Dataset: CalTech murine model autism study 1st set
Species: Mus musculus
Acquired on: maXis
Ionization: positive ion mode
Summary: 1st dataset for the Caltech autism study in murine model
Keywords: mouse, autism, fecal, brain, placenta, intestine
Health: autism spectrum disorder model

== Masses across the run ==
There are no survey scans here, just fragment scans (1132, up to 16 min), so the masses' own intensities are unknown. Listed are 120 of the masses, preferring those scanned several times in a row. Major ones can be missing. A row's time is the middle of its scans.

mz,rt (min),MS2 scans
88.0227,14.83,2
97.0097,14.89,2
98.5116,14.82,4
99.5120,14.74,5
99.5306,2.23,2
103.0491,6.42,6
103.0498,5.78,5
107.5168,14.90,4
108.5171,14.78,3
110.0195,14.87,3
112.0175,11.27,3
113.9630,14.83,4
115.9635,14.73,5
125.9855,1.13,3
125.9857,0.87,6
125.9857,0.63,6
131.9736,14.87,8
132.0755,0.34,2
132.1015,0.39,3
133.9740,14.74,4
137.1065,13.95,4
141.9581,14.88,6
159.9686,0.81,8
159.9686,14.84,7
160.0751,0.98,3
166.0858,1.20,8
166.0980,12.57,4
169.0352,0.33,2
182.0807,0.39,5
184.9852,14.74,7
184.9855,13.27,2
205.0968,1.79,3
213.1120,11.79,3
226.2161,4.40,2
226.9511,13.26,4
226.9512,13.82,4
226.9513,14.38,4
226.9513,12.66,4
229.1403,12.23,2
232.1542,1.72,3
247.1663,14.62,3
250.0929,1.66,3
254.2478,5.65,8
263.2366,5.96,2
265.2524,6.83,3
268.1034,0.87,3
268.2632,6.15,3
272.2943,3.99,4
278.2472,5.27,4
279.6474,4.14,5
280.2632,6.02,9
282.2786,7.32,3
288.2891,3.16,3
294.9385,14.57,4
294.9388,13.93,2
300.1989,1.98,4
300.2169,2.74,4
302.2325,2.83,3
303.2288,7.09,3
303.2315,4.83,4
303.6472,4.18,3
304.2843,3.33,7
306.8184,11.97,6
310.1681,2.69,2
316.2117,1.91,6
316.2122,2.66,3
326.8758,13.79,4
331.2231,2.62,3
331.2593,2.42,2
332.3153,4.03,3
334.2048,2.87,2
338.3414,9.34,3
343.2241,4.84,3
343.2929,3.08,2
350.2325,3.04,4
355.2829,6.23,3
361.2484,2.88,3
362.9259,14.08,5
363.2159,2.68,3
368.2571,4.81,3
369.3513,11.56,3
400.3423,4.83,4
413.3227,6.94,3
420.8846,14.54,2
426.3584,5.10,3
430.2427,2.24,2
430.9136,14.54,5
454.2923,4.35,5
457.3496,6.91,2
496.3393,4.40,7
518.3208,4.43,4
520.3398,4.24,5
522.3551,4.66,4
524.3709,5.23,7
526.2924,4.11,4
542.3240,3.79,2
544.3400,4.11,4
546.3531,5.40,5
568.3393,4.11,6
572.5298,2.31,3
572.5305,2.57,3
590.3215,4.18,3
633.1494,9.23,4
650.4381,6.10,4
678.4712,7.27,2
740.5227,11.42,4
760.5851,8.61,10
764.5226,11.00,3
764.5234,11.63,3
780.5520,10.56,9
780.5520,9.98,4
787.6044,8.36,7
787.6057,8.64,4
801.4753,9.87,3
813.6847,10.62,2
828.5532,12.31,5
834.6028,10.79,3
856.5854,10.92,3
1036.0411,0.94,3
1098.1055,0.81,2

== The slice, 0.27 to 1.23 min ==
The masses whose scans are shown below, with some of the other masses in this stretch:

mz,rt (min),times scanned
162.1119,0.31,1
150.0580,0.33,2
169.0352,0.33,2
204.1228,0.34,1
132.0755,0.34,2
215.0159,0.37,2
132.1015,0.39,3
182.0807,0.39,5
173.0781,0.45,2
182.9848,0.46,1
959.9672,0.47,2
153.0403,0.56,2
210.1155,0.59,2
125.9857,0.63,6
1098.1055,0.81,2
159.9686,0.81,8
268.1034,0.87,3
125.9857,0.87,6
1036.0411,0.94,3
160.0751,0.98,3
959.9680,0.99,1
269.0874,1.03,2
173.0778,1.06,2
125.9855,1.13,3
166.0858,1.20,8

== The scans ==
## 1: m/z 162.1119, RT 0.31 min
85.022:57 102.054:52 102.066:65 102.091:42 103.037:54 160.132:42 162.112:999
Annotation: Ion formula C7H16NO3+; adduct and structure open. (p = 0.98).
Peaks:
- m/z 102.054 C4H8NO2+ (loss of C3H8O)
- m/z 102.091 C5H12NO+ (loss of C2H4O2)
- m/z 162.112 C7H16NO3+ precursor

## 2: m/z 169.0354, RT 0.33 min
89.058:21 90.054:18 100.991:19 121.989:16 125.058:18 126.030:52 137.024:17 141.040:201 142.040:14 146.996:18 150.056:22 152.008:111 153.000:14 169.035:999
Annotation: Tentatively Uric acid, O=c1[nH]c(=O)c2[nH]c(O)nc2[nH]1 (C5H4N4O3, [M+H]+). A better scan would help confirm this. (p = 0.61).
Chance of each structure for C5H4N4O3 [M+H]+:
- 0.61 Uric acid, O=c1[nH]c(=O)c2[nH]c(O)nc2[nH]1
- 0.04 7-hydroxy-3H-purine-2,6-dione, O=c1[nH]c(=O)c2c(ncn2O)[nH]1
- 0.03 7-oxido-3,7-dihydropurin-7-ium-2,6-dione, O=c1[nH]c2c(c(=O)[nH]1)[NH+]([O-])C=N2
- 0.32 something else
Peaks:
- m/z 141.040 C4H5N4O2+ (loss of CO)
- m/z 169.035 C5H5N4O3+ precursor

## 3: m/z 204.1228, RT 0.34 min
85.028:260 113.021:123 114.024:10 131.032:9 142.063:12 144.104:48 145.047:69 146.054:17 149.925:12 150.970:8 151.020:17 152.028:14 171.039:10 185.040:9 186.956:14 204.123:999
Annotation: Ion formula C9H18NO4+; adduct and structure open. A better scan would help confirm this. (p = 0.98).
Peaks:
- m/z 85.028 C4H5O2+ (loss of C5H13NO2)
- m/z 204.123 C9H18NO4+ precursor

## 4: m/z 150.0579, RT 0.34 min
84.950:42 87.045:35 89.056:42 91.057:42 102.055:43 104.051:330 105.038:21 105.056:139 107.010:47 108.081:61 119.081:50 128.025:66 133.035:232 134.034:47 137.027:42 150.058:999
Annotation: Ion formula C5H12NO2S+; adduct and structure open. A better scan would help confirm this.

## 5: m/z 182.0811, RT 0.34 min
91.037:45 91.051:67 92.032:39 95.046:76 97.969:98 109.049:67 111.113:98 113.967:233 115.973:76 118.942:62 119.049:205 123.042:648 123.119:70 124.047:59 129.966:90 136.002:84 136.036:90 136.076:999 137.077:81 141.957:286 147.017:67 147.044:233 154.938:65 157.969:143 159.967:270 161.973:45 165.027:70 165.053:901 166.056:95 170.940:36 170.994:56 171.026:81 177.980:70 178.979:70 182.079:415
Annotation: Precursor loses NH3 to 165.053, H2O + NH3 to 147.044, CH2O2 to 136.076. Formula candidates: C9H12NO3+ 0.94. If right, neutral C9H11NO3, [M+H]+. If C9H12NO3+: fragment formulas: 165.053 C9H9O3+, 147.044 C9H7O2+, 136.076 C8H10NO+, 123.042 C7H7O2+, 119.049 C8H7O+. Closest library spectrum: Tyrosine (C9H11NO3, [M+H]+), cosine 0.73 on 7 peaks; too weak to name it.

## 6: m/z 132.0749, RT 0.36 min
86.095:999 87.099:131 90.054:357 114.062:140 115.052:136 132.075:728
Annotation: By mass alone: 90.054 C3H8NO2+.

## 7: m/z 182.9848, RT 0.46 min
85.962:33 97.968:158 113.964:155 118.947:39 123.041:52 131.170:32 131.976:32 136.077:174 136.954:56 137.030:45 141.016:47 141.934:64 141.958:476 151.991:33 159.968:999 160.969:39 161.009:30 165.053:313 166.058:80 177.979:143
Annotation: Reads as inorganic or metal-containing ion. (p = 0.80)

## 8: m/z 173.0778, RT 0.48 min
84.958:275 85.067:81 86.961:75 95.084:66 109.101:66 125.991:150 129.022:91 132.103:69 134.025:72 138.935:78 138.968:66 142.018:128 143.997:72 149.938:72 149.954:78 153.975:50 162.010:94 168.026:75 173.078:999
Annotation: Reads as inorganic or metal-containing ion. A better scan would help confirm this. (p = 0.65)

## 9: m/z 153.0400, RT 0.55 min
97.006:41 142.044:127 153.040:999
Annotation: Ion formula probably C5H5N4O2+. A better scan would help confirm this.

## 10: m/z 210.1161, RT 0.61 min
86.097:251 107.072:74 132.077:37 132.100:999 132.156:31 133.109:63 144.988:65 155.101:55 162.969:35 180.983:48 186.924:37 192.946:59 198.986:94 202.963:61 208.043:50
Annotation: By mass alone: 86.097 C5H12N+. Formula candidates: C8H20NO3S+ 0.21.

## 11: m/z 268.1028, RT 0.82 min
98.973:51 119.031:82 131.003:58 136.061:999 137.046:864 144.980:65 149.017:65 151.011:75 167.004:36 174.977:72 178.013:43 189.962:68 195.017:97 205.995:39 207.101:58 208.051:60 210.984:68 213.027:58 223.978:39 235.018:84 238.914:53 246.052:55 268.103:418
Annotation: C10H14N5O4+; most likely C10H13N5O4 as [M+H]+. No structure assigned. A better scan would help confirm this. (p = 0.73).
Chance of each structure for C10H13N5O4 [M+H]+:
- 0.18 Adenosine, Nc1ncnc2c1ncn2C1OC(CO)C(O)C1O
- 0.82 something else
Peaks:
- m/z 136.061 C5H6N5+ (loss of C5H8O4)
- m/z 137.046 C5H5N4O+ (loss of C5H9NO3)
- m/z 268.103 C10H14N5O4+ precursor

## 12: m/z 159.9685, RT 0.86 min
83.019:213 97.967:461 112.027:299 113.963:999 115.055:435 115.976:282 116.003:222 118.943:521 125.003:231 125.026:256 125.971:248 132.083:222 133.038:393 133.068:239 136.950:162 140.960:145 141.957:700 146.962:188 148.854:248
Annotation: Ion formula probably C4H2NO4S+. A better scan would help confirm this.

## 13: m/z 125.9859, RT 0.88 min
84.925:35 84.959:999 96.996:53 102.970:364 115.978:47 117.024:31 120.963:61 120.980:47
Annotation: Likely calcium adduct ion: CaC3H4NO2+. (p = 0.65)

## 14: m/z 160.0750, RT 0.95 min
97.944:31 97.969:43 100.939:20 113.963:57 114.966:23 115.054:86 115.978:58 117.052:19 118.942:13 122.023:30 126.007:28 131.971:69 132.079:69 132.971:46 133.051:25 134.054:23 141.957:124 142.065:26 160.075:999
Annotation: C10H10NO+; most likely C10H9NO as [M+H]+. No structure assigned.

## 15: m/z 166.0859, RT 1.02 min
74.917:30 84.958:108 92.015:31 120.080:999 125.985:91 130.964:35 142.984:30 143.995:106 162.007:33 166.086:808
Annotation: Phenylalanine, NC(Cc1ccccc1)C(=O)O; C9H11NO2, [M+H]+. No standard was run. (p = 0.92). Class: Carboxylic acids and derivatives. A better scan would help confirm this.
Chance of each structure for C9H11NO2 [M+H]+:
- 0.92 Phenylalanine, NC(Cc1ccccc1)C(=O)O
- 0.08 something else
Peaks:
- m/z 120.080 C8H10N+ phenylalanine immonium
- m/z 166.086 C9H12NO2+ precursor

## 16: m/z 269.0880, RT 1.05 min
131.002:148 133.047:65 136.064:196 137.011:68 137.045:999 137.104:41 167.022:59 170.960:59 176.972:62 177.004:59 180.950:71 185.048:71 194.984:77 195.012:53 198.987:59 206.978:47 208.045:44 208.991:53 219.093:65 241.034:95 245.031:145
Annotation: Tentatively Allopurinol riboside, OCC1OC(n2ncc3c(O)ncnc32)C(O)C1O or a related isomer (C10H12N4O5, [M+H]+). (p = 0.60).
Chance of each structure for C10H12N4O5 [M+H]+:
- 0.39 Allopurinol riboside, OCC1OC(n2ncc3c(O)ncnc32)C(O)C1O
- 0.04 Inosine, O=c1nc[nH]c2c1ncn2C1OC(CO)C(O)C1O
- 0.57 something else
Peaks:
- m/z 137.045 C5H5N4O+ (loss of C5H8O4)

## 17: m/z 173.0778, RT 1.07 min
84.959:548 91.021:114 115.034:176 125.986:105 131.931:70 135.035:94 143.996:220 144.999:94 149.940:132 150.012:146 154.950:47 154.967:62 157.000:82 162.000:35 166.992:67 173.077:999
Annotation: Reads as inorganic or metal-containing ion. A better scan would help confirm this. (p = 0.73)

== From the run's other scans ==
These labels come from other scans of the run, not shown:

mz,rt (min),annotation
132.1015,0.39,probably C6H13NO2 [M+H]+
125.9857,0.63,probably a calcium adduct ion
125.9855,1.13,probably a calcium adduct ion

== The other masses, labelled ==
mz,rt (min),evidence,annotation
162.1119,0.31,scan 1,C7H16NO3+
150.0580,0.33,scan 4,probably C5H12NO2S+
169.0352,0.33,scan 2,"tentatively Uric acid, C5H4N4O3 [M+H]+"
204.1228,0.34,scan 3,probably C9H18NO4+
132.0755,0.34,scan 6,unassigned
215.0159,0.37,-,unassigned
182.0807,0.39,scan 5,unassigned
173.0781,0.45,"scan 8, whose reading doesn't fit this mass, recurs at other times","unassigned (perhaps background, or a peak's tail)"
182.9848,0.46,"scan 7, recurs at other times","probably an inorganic or metal-containing ion (perhaps background, or a peak's tail)"
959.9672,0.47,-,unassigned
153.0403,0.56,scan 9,tentatively C5H5N4O2+
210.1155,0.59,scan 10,unassigned
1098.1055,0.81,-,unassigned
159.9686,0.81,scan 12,tentatively C4H2NO4S+
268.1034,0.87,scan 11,probably C10H13N5O4 [M+H]+
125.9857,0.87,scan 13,probably a calcium adduct ion
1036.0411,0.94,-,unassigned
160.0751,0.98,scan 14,probably C10H9NO [M+H]+
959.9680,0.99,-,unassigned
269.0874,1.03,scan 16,"tentatively Allopurinol riboside or an isomer, C10H12N4O5 [M+H]+"
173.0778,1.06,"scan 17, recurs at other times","probably an inorganic or metal-containing ion (perhaps background, or a peak's tail)"
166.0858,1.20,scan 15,"likely Phenylalanine, C9H11NO2 [M+H]+"